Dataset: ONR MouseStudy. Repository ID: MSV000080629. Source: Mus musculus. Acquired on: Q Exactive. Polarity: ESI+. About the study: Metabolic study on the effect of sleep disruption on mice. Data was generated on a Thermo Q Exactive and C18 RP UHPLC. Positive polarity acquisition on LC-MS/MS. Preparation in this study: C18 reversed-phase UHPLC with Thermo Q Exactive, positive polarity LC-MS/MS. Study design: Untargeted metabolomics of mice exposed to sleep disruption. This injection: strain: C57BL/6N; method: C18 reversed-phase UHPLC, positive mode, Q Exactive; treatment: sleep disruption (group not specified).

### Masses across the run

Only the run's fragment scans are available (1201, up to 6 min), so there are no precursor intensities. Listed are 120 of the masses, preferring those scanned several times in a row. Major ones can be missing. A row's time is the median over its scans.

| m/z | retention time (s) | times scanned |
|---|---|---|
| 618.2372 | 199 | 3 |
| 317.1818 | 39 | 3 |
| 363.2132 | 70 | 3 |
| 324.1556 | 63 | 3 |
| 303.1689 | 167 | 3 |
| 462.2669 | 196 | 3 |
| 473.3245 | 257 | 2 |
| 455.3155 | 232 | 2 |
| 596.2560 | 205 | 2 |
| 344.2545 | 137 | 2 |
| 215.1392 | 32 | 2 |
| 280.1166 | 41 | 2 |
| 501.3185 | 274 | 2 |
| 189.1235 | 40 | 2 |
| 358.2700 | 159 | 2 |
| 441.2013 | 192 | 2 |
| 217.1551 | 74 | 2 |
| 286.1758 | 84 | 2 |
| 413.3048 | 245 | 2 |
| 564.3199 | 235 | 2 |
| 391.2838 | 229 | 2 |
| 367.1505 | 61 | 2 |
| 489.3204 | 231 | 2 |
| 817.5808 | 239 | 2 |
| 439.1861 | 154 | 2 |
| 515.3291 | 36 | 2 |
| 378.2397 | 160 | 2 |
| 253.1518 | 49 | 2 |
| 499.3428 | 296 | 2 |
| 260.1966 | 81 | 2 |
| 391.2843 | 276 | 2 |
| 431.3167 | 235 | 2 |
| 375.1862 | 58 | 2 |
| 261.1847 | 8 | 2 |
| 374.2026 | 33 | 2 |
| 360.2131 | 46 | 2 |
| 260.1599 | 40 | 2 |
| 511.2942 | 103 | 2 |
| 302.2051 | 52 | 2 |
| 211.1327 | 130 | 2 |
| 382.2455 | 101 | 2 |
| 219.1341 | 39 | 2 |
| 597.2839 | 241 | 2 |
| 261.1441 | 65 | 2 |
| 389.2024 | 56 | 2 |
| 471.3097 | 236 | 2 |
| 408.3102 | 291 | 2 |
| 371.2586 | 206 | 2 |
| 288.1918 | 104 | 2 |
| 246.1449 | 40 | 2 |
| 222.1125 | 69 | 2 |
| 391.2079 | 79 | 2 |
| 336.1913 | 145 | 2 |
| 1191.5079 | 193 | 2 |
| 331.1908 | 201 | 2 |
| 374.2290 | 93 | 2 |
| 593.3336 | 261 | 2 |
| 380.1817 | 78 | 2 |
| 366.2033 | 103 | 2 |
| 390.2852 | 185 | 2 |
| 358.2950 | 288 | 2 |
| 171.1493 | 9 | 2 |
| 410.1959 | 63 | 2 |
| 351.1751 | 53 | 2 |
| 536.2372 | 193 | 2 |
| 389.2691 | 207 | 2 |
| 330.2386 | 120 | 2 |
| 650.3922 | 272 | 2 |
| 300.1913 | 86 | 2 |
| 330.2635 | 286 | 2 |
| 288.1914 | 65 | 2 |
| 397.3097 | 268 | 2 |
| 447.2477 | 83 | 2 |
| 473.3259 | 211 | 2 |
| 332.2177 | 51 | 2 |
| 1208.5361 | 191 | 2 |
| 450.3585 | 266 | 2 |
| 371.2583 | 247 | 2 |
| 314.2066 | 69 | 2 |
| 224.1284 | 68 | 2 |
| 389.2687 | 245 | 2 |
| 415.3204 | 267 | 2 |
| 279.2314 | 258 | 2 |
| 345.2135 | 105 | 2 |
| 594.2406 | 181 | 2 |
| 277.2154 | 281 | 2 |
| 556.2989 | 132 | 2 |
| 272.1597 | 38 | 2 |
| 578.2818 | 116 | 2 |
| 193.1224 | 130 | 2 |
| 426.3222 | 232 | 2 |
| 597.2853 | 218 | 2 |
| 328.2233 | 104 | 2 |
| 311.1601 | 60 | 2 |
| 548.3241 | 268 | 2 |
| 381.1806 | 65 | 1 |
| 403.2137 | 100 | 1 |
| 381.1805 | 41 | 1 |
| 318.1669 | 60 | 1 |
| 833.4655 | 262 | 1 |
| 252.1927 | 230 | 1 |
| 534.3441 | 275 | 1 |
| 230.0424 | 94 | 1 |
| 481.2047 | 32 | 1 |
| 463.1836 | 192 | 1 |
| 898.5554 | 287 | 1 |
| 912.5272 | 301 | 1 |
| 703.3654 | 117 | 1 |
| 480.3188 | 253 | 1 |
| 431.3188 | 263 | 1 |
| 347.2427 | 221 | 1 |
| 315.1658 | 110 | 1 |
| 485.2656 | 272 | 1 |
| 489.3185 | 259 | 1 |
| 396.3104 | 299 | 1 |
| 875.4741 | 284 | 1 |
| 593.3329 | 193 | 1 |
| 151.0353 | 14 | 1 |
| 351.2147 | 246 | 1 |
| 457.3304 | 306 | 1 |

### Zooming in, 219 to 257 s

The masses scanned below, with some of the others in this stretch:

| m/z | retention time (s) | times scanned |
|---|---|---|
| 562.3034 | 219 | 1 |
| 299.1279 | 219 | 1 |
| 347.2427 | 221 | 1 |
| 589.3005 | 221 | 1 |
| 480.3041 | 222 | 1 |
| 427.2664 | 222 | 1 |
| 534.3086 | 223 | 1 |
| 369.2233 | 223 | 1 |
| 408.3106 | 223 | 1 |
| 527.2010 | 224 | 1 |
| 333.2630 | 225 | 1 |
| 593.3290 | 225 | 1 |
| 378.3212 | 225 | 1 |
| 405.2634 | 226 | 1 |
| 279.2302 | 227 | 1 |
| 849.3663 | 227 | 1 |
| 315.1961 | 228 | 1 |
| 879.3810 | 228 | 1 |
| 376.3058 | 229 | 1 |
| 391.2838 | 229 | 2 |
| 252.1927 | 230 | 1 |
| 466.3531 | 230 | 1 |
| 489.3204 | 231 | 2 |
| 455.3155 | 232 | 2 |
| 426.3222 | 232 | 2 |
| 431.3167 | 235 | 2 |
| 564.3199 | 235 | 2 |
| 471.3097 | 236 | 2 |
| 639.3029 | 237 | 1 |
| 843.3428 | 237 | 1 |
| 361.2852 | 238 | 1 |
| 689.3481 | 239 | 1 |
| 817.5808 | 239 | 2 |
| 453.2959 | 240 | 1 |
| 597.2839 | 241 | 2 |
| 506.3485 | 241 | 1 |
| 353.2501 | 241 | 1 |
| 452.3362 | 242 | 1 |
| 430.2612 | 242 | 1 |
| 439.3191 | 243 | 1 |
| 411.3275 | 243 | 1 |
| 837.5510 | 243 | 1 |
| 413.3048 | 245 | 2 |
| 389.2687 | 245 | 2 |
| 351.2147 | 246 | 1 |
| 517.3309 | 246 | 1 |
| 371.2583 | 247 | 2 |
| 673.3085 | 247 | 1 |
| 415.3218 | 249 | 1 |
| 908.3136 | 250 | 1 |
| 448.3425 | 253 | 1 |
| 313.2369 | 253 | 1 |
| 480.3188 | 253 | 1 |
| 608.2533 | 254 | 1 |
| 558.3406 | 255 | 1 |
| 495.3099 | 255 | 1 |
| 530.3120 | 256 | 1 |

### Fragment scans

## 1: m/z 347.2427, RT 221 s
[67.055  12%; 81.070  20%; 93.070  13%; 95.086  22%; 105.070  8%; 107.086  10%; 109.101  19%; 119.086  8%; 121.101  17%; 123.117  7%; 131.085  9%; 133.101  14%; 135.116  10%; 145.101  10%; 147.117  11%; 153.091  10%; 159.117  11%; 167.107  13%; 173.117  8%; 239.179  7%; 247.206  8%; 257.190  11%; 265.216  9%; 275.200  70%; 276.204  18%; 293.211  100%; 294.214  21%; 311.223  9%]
Likely formula C18H34O6 ([M+H]+, ion C18H35O6+). Confidence 1.00.
Annotated peaks: 67.055 C5H7+ | 81.070 C6H9+ | 93.070 C7H9+ | 95.086 C7H11+ | 105.070 C8H9+ | 107.086 C8H11+ | 109.101 C8H13+ | 119.086 C9H11+ | 121.101 C9H13+ | 123.117 C9H15+ | 131.085 C10H11+ | 133.101 C10H13+ | 135.116 C10H15+ | 145.101 C11H13+ | 147.117 C11H15+ | 153.091 C9H13O2+ | 159.117 C12H15+ | 167.107 C10H15O2+ | 173.117 C9H17O3+ | 247.206 C17H27O+ | 257.190 C18H25O+ | 265.216 C17H29O2+ | 275.200 C18H27O2+ | 293.211 C18H29O3+ | 311.223 C18H31O4+

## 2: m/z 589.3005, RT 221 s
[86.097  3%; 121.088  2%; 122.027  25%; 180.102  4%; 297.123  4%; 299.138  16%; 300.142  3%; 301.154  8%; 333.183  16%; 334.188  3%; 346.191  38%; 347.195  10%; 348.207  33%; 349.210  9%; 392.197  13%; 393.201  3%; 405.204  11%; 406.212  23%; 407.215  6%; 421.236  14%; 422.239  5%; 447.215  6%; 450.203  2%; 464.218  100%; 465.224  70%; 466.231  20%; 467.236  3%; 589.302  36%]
Likely formula C33H40N4O6 ([M+H]+, ion C33H41N4O6+). Confidence 0.85. Class: Tetrapyrroles and derivatives.
Annotated peaks: 297.123 C17H17N2O3+ | 299.138 C17H19N2O3+ | 301.154 C17H21N2O3+ | 333.183 C18H25N2O4+ | 346.191 C22H24N3O+ | 348.207 C22H26N3O+ | 392.197 C23H26N3O3+ | 406.212 C24H28N3O3+ | 447.215 C28H31O5+ | 464.218 C26H30N3O5+ | 465.224 C26H31N3O5+• | 589.302 precursor
Possible structures for C33H40N4O6 [M+H]+ (probability): CC=C1C(=CC2=NC(=Cc3[nH]c(CC4NC(=O)C(CC)=C4C)c(C)c3CCC(=O)O)C(CCC(=O)O)=C2C)NC(=O)C1C (in silico), p=0.13 | other, p=0.87

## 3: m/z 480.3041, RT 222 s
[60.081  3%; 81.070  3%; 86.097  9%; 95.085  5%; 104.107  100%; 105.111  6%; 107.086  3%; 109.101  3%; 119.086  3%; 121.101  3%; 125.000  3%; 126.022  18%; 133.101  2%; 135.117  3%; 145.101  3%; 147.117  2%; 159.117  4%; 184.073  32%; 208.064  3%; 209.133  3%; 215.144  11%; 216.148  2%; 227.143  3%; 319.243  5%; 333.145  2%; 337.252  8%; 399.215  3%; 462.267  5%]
Likely the lipid LPC 15:1 (C23H46NO7P, [M+H]+). Confidence 0.85.
Annotated peaks: 86.097 C5H12N+ | 95.085 C7H11+ | 104.107 C5H14NO+ | 184.073 C5H15NO4P+ | 215.144 C15H19O+

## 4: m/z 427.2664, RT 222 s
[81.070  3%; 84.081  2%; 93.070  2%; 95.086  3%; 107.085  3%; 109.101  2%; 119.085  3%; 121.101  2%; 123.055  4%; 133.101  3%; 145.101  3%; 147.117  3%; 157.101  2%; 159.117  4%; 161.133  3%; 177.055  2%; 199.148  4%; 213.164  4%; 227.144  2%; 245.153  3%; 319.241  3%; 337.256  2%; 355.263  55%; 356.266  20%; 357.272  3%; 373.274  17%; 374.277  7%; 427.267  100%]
Ion formula C21H40NaO7+; adduct and structure open. This ion alone may not settle the call.

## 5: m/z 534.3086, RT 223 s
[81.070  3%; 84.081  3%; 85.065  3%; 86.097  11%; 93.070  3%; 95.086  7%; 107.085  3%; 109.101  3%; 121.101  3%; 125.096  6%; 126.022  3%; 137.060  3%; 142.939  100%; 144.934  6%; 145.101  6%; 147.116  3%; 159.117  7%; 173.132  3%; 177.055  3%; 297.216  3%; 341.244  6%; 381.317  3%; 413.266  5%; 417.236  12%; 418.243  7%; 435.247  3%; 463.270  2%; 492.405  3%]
Low-mass fragments fit 159.117 C12H15+, 145.101 C11H13+, 95.086 C7H11+, 86.097 C5H12N+.

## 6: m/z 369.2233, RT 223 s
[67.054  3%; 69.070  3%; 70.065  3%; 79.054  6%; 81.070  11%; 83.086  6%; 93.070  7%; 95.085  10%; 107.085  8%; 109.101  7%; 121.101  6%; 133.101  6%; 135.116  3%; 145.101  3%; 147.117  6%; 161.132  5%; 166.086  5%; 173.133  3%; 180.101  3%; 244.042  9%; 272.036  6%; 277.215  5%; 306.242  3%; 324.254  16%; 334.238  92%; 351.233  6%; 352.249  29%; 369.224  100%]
Appears at about the same time as scan 1, and the two masses fit one molecule, C18H34O6, as [M+H]+ there and [M+Na]+ here. So this ion is probably C18H34NaO6+.

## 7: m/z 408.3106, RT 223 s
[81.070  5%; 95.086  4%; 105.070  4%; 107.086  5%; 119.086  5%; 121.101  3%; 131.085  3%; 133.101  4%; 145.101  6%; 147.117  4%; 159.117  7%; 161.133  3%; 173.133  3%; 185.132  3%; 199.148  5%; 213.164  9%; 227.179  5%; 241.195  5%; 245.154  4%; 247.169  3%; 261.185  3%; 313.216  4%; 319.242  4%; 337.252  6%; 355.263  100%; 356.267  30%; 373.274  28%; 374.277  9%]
Tentatively 7alpha-hydroxy-3-oxo-5beta-cholan-24-oate, CC(CCC(=O)O)C1CCC2C3C(O)CC4CC(=O)CCC4(C)C3CCC12C or a related isomer (C24H38O4, [M+NH4]+). Confidence 0.69. Class: Steroids and steroid derivatives.
Annotated peaks: 81.070 C6H9+ | 107.086 C8H11+ | 119.086 C9H11+ | 133.101 C10H13+ | 145.101 C11H13+ | 159.117 C12H15+ | 199.148 C15H19+ | 213.164 C16H21+ | 313.216 C21H29O2+ | 337.252 C24H33O+ | 355.263 C24H35O2+ | 373.274 C24H37O3+

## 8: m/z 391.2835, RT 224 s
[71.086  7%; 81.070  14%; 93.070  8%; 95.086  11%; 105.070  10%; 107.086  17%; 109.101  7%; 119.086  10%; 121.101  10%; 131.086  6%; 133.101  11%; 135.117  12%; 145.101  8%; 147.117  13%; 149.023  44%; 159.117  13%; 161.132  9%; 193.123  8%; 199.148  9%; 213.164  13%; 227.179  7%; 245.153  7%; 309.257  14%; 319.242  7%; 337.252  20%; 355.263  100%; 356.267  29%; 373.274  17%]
[M+H]+ of C24H38O4; probably 12-Ketolithocholic acid, CC(CCC(=O)O)C1CCC2C3CCC4CC(O)CCC4(C)C3CC(=O)C12C or a near isomer. Confidence 0.73. Class: Steroids and steroid derivatives.
Annotated peaks: 71.086 C5H11+ | 81.070 C6H9+ | 93.070 C7H9+ | 95.086 C7H11+ | 105.070 C8H9+ | 107.086 C8H11+ | 109.101 C8H13+ | 119.086 C9H11+ | 121.101 C9H13+ | 131.086 C10H11+ | 133.101 C10H13+ | 135.117 C10H15+ | 145.101 C11H13+ | 147.117 C11H15+ | 149.023 C8H5O3+ | 159.117 C12H15+ | 161.132 C12H17+ | 193.123 C12H17O2+ | 199.148 C15H19+ | 213.164 C16H21+ | 227.179 C17H23+ | 245.153 C16H21O2+ | 309.257 C23H33+ | 319.242 C24H31+ | 337.252 C24H33O+ | 355.263 C24H35O2+ | 373.274 C24H37O3+
Possible structures for C24H38O4 [M+H]+ (probability): 12-Ketolithocholic acid, CC(CCC(=O)O)C1CCC2C3CCC4CC(O)CCC4(C)C3CC(=O)C12C, p=0.28 | 3beta-Hydroxy-11-oxo-5beta-cholan-24-oic Acid, CC(CCC(=O)O)C1CCC2C3CCC4CC(O)CCC4(C)C3C(=O)CC12C, p=0.12 | 3alpha,7beta-Dihydroxy-5beta-chol-22-en-24-oic Acid, CC(C=CC(=O)O)C1CCC2C3C(O)CC4CC(O)CCC4(C)C3CCC12C, p=0.06 | 7beta-Hydroxy-12-oxo-5beta-cholan-24-oic Acid, CC(CCC(=O)O)C1CCC2C3C(O)CC4CCCCC4(C)C3CC(=O)C12C, p=0.05 | other, p=0.49

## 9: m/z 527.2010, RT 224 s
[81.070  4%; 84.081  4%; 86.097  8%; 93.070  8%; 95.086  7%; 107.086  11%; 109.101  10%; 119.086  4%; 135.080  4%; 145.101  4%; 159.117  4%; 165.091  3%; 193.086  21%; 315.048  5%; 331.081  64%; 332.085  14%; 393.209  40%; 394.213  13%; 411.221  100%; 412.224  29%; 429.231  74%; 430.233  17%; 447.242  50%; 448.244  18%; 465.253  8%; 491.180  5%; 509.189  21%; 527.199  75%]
Low-mass fragments fit 109.101 C8H13+, 107.086 C8H11+, 95.086 C7H11+, 93.070 C7H9+, 86.097 C5H12N+.

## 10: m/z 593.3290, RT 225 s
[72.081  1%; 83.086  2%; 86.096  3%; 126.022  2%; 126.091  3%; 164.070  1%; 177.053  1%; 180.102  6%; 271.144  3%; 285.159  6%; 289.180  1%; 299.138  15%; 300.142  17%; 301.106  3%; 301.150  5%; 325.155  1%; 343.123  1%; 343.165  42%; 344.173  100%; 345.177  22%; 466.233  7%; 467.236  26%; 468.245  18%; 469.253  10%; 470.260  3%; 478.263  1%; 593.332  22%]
[M+H]+ of C33H44N4O6; best candidate, uncertain: Urobilinogen, CCC1=C(C)C(Cc2[nH]c(Cc3[nH]c(CC4NC(=O)C(C)=C4CC)c(C)c3CCC(=O)O)c(CCC(=O)O)c2C)NC1=O. Confidence 0.51.
Annotated peaks: 180.102 C10H14NO2+ | 285.159 C17H21N2O2+ | 299.138 C17H19N2O3+ | 300.142 C12H20N4O5+• | 301.150 C12H21N4O5+ | 343.165 C19H23N2O4+ | 344.173 C19H24N2O4+• | 466.233 C26H32N3O5+ | 593.332 precursor
Possible structures for C33H44N4O6 [M+H]+ (probability): Urobilinogen, CCC1=C(C)C(Cc2[nH]c(Cc3[nH]c(CC4NC(=O)C(C)=C4CC)c(C)c3CCC(=O)O)c(CCC(=O)O)c2C)NC1=O, p=0.51 | CCC=C(C)C(Cc1[nH]c(C=C2N=C(CC3NC(=O)C(C)=C3CC)C(C)=C2CCC(=O)O)c(CCC(=O)O)c1C)NC=O, p=0.09 | other, p=0.40

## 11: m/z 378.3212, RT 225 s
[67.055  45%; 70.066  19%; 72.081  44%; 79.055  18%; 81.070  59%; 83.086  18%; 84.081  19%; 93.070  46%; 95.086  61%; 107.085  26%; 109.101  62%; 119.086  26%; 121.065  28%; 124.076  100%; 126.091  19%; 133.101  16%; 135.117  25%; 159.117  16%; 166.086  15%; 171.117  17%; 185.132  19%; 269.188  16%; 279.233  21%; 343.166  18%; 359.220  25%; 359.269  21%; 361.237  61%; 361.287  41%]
Ion formula probably C20H44NO5+. The call may need more than this one scan. Confidence 0.58.
Annotated peaks: 67.055 C5H7+ | 79.055 C6H7+ | 81.070 C6H9+ | 83.086 C6H11+ | 93.070 C7H9+ | 95.086 C7H11+ | 107.085 C8H11+ | 109.101 C8H13+ | 119.086 C9H11+ | 121.065 C8H9O+ | 133.101 C10H13+ | 135.117 C10H15+ | 159.117 C12H15+ | 171.117 C13H15+ | 185.132 C14H17+ | 279.233 C18H31O2+

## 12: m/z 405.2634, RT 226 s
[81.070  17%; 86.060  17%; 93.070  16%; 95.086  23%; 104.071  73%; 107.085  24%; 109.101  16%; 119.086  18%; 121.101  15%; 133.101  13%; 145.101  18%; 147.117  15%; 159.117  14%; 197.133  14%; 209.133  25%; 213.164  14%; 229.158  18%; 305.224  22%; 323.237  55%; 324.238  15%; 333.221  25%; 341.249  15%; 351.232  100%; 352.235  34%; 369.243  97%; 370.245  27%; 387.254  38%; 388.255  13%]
Likely formula C24H36O5 ([M+H]+, ion C24H37O5+). Confidence 0.97. Class: Steroids and steroid derivatives.
Annotated peaks: 81.070 C6H9+ | 93.070 C7H9+ | 95.086 C7H11+ | 107.085 C8H11+ | 109.101 C8H13+ | 119.086 C9H11+ | 121.101 C9H13+ | 133.101 C10H13+ | 145.101 C11H13+ | 147.117 C11H15+ | 159.117 C12H15+ | 197.133 C15H17+ | 209.133 C16H17+ | 213.164 C16H21+ | 229.158 C16H21O+ | 323.237 C23H31O+ | 333.221 C24H29O+ | 341.249 C23H33O2+ | 351.232 C24H31O2+ | 369.243 C24H33O3+ | 387.254 C24H35O4+
Possible structures for C24H36O5 [M+H]+ (probability): 3alpha,11-Dihydroxy-12-oxo-5beta-chol-9(11)-en-24-oic Acid, CC(CCC(=O)O)C1CCC2C3CCC4CC(O)CCC4(C)C3=C(O)C(=O)C12C, p=0.18 | 7beta-hydroxy-3,12-dioxo-5beta-cholan-24-oate, CC(CCC(=O)O)C1CCC2C3C(O)CC4CC(=O)CCC4(C)C3CC(=O)C12C, p=0.12 | other, p=0.70

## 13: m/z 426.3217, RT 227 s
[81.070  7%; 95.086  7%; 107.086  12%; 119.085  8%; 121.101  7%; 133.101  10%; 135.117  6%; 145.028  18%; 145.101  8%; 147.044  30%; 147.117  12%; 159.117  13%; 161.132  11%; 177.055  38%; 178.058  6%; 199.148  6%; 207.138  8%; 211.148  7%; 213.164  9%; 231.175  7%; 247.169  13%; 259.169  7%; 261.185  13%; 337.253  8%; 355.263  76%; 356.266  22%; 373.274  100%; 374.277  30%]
[M+NH4]+ of C24H40O5; probably cholic acid, CC(CCC(=O)O)C1CCC2C3C(O)CC4CC(O)CCC4(C)C3CC(O)C12C or a near isomer. Confidence 0.81.
Annotated peaks: 81.070 C6H9+ | 95.086 C7H11+ | 107.086 C8H11+ | 119.085 C9H11+ | 121.101 C9H13+ | 133.101 C10H13+ | 135.117 C10H15+ | 145.028 C9H5O2+ | 145.101 C11H13+ | 147.044 C9H7O2+ | 147.117 C11H15+ | 159.117 C12H15+ | 161.132 C12H17+ | 177.055 C10H9O3+ | 199.148 C15H19+ | 207.138 C13H19O2+ | 211.148 C16H19+ | 213.164 C16H21+ | 231.175 C16H23O+ | 337.253 C24H33O+ | 355.263 C24H35O2+ | 373.274 C24H37O3+
Possible structures for C24H40O5 [M+NH4]+ (probability): cholic acid, CC(CCC(=O)O)C1CCC2C3C(O)CC4CC(O)CCC4(C)C3CC(O)C12C, p=0.11 | 3a,4b,12a-Trihydroxy-5b-cholanoic acid, CC(CCC(=O)O)C1CCC2C3CCC4C(O)C(O)CCC4(C)C3CC(O)C12C, p=0.07 | 1,3,12-Trihydroxycholan-24-oic acid, CC(CCC(=O)O)C1CCC2C3CCC4CC(O)CC(O)C4(C)C3CC(O)C12C, p=0.05 | 3beta,5alpha,6beta-Trihydroxycholan-24-oic Acid, CC(CCC(=O)O)C1CCC2C3CC(O)C4(O)CC(O)CCC4(C)C3CCC12C, p=0.04 | avicholic acid, CC(CCC(=O)O)C1C(O)CC2C3C(O)CC4CC(O)CCC4(C)C3CCC21C, p=0.04 | other, p=0.69

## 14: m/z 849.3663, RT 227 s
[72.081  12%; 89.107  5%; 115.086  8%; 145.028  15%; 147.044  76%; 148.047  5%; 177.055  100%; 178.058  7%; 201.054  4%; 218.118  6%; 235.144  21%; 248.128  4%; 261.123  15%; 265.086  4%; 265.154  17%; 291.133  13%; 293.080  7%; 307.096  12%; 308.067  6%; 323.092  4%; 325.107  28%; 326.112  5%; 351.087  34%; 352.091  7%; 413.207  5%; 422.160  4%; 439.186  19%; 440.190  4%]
Ion formula probably C47H53N4O11+. Confidence 0.77.
Annotated peaks: 72.081 C4H10N+ | 89.107 C4H13N2+ | 115.086 C5H11N2O+ | 145.028 C9H5O2+ | 147.044 C9H7O2+ | 177.055 C10H9O3+ | 201.054 C12H9O3+ | 218.118 C13H16NO2+ | 235.144 C13H19N2O2+ | 248.128 C14H18NO3+ | 261.123 C14H17N2O3+ | 265.154 C14H21N2O3+ | 291.133 C15H19N2O4+ | 293.080 C18H13O4+ | 308.067 C16H10N3O4+ | 413.207 C23H29N2O5+ | 439.186 C24H27N2O6+

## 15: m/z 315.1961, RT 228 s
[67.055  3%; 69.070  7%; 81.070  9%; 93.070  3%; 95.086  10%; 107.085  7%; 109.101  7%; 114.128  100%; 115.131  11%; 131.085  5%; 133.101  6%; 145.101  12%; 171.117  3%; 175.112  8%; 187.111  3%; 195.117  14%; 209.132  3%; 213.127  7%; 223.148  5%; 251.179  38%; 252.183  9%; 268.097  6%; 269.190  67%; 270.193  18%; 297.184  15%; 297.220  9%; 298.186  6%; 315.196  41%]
Ion formula C20H27O3+; adduct and structure open. Confidence 1.00.
Annotated peaks: 69.070 C5H9+ | 81.070 C6H9+ | 95.086 C7H11+ | 107.085 C8H11+ | 109.101 C8H13+ | 131.085 C10H11+ | 133.101 C10H13+ | 145.101 C11H13+ | 175.112 C12H15O+ | 195.117 C15H15+ | 213.127 C15H17O+ | 223.148 C17H19+ | 251.179 C19H23+ | 269.190 C19H25O+ | 297.184 C20H25O2+ | 315.196 precursor

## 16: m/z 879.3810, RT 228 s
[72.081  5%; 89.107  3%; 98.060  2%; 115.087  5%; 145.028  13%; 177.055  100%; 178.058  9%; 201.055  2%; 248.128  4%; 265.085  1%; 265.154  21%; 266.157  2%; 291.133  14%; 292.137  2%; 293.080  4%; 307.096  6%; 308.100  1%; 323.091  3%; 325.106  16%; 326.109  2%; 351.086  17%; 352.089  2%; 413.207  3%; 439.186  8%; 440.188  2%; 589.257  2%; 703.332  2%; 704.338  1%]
Ion formula probably C48H55N4O12+. Confidence 0.89.
Annotated peaks: 72.081 C4H10N+ | 115.087 C5H11N2O+ | 145.028 C9H5O2+ | 177.055 C10H9O3+ | 248.128 C14H18NO3+ | 265.154 C14H21N2O3+ | 291.133 C15H19N2O4+ | 307.096 C19H15O4+ | 439.186 C24H27N2O6+

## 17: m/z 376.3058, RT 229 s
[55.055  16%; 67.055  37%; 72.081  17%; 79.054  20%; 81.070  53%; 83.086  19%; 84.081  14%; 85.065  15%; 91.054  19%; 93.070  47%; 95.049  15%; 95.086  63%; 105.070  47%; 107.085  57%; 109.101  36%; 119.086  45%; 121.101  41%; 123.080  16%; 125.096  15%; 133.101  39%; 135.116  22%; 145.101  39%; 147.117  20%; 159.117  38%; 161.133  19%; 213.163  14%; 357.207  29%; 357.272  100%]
Ion formula probably C20H42NO5+. This scan alone may not settle the call. Confidence 0.75.
Annotated peaks: 55.055 C4H7+ | 67.055 C5H7+ | 72.081 C4H10N+ | 79.054 C6H7+ | 81.070 C6H9+ | 83.086 C6H11+ | 84.081 C5H10N+ | 85.065 C5H9O+ | 91.054 C7H7+ | 93.070 C7H9+ | 95.049 C6H7O+ | 95.086 C7H11+ | 105.070 C8H9+ | 107.085 C8H11+ | 109.101 C8H13+ | 119.086 C9H11+ | 121.101 C9H13+ | 123.080 C8H11O+ | 125.096 C8H13O+ | 133.101 C10H13+ | 135.116 C10H15+ | 145.101 C11H13+ | 147.117 C11H15+ | 159.117 C12H15+ | 161.133 C12H17+

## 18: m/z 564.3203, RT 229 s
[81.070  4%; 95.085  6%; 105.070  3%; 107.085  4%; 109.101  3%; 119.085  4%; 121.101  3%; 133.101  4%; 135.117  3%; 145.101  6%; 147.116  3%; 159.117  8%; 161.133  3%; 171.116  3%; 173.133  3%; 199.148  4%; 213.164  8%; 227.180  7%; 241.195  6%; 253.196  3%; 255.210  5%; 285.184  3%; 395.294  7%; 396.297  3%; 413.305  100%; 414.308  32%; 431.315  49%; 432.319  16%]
Likely formula C27H46O9S ([M+NH4]+, ion C27H50NO9S+).

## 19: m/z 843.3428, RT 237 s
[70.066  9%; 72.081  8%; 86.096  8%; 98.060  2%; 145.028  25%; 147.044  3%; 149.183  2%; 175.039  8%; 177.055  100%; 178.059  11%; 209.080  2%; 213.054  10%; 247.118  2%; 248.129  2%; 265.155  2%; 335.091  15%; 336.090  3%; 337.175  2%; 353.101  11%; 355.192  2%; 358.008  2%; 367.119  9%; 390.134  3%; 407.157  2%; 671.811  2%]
Low-mass fragments fit 86.096 C5H12N+, 72.081 C4H10N+, 70.066 C4H8N+.

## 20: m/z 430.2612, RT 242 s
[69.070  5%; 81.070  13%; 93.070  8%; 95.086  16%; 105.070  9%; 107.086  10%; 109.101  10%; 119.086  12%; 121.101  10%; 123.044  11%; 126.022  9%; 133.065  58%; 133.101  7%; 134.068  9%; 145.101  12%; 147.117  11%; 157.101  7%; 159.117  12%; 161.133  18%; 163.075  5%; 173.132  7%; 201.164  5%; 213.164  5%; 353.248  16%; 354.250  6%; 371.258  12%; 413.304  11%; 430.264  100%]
Low-mass fragments fit 173.132 C13H17+, 161.133 C12H17+, 159.117 C12H15+, 157.101 C12H13+, 147.117 C11H15+, 145.101 C11H13+, 133.101 C10H13+, 123.044 C7H7O2+, 121.101 C9H13+, 119.086 C9H11+, 109.101 C8H13+, 107.086 C8H11+, 105.070 C8H9+, 95.086 C7H11+, 93.070 C7H9+, 81.070 C6H9+, 69.070 C5H9+.

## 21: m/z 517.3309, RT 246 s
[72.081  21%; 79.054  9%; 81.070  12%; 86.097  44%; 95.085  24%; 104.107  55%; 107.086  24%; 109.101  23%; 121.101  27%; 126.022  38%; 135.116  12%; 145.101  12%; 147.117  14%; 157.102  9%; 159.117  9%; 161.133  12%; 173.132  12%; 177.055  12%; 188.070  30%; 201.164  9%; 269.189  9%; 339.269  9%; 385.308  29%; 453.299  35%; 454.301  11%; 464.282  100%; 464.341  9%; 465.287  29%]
Likely formula C26H45NO6S ([M+NH4]+, ion C26H49N2O6S+). Confidence 1.00. Class: Steroids and steroid derivatives.
Annotated peaks: 72.081 C4H10N+ | 79.054 C6H7+ | 81.070 C6H9+ | 86.097 C5H12N+ | 95.085 C7H11+ | 104.107 C5H14NO+ | 107.086 C8H11+ | 109.101 C8H13+ | 121.101 C9H13+ | 126.022 C2H8NO3S+ | 135.116 C10H15+ | 145.101 C11H13+ | 147.117 C11H15+ | 157.102 C12H13+ | 159.117 C12H15+ | 161.133 C12H17+ | 173.132 C13H17+ | 177.055 C10H9O3+ | 188.070 C11H10NO2+ | 201.164 C15H21+ | 269.189 C19H25O+ | 339.269 C24H35O+ | 385.308 C21H41N2O4+ | 453.299 C21H45N2O6S+ | 464.282 C26H42NO4S+

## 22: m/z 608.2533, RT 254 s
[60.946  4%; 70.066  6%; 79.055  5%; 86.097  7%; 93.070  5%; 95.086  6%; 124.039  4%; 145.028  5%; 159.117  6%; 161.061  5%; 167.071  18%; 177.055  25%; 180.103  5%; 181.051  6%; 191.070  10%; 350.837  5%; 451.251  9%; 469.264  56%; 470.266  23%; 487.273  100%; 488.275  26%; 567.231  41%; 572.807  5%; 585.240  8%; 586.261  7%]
Low-mass fragments fit 159.117 C12H15+, 95.086 C7H11+, 93.070 C7H9+, 86.097 C5H12N+, 70.066 C4H8N+.

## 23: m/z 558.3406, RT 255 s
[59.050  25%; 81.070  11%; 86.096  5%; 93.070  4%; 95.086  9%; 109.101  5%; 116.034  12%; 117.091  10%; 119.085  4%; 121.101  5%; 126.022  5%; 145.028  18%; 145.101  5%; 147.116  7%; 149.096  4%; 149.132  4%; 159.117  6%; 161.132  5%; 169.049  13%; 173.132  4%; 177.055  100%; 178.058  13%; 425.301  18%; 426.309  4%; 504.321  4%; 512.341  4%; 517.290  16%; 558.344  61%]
Low-mass fragments fit 159.117 C12H15+, 147.116 C11H15+, 121.101 C9H13+, 117.091 C6H13O2+, 116.034 C4H6NO3+, 95.086 C7H11+, 86.096 C5H12N+, 81.070 C6H9+, 59.050 C3H7O+.

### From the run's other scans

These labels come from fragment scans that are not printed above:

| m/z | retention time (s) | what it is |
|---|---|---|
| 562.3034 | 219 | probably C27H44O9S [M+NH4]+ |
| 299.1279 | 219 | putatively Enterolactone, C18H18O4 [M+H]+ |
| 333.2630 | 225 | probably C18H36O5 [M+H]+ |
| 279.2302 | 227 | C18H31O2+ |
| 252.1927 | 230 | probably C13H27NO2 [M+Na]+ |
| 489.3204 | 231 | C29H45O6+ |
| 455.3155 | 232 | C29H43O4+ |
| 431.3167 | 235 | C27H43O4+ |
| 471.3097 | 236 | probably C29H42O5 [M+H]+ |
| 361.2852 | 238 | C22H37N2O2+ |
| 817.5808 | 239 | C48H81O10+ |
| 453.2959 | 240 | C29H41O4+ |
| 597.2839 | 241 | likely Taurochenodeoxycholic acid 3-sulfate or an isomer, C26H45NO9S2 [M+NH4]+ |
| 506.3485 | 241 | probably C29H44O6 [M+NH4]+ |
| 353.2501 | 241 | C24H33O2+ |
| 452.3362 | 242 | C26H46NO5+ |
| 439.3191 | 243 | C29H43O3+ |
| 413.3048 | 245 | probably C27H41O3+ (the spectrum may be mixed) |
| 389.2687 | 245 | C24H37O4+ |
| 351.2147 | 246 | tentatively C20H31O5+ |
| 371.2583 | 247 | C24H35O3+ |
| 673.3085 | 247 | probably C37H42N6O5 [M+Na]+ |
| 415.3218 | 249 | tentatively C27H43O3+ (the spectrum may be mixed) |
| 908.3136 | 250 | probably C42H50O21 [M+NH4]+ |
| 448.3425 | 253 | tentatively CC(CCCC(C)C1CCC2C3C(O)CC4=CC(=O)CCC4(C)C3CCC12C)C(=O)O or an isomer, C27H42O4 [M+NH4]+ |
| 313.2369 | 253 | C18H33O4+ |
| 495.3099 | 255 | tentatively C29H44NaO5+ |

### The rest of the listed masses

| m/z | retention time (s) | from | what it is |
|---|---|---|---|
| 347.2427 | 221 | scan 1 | probably C18H34O6 [M+H]+ |
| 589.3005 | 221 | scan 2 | probably C33H40N4O6 [M+H]+ |
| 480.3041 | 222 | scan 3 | likely LPC 15:1, C23H46NO7P [M+H]+ |
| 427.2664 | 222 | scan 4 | probably C21H40NaO7+ |
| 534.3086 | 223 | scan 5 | no label |
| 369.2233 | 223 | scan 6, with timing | probably [M+Na]+ of the molecule that gives 347.2427 (C18H34O6) |
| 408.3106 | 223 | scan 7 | tentatively 7alpha-hydroxy-3-oxo-5beta-cholan-24-oate or an isomer, C24H38O4 [M+NH4]+ |
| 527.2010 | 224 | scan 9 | no label |
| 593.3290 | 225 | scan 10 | tentatively Urobilinogen, C33H44N4O6 [M+H]+ |
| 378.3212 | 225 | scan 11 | tentatively C20H44NO5+ |
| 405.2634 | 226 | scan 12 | probably C24H36O5 [M+H]+ |
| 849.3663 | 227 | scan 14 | tentatively C47H53N4O11+ |
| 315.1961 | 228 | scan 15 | C20H27O3+ |
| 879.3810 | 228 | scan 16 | tentatively C48H55N4O12+ |
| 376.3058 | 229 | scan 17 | tentatively C20H42NO5+ |
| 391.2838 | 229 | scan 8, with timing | likely 12-Ketolithocholic acid or an isomer, C24H38O4 [M+H]+, though it may just be [M+H-H2O]+ of the molecule that gives 426.3222 (likely cholic acid or an isomer) |
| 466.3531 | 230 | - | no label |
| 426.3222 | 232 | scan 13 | likely cholic acid or an isomer, C24H40O5 [M+NH4]+ |
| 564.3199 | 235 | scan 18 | probably C27H46O9S [M+NH4]+ |
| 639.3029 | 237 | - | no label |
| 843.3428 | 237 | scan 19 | no label |
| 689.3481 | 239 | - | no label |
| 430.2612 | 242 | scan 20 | no label |
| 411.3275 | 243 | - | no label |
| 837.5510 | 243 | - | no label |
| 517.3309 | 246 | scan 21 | probably C26H45NO6S [M+NH4]+ |
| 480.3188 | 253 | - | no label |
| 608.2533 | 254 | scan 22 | no label |
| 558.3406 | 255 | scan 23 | no label |
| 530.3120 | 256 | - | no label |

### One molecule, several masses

- At 221 s, 2 masses probably come from one molecule, C18H34O6: 347.2427 [M+H]+ and 369.2233 [M+Na]+.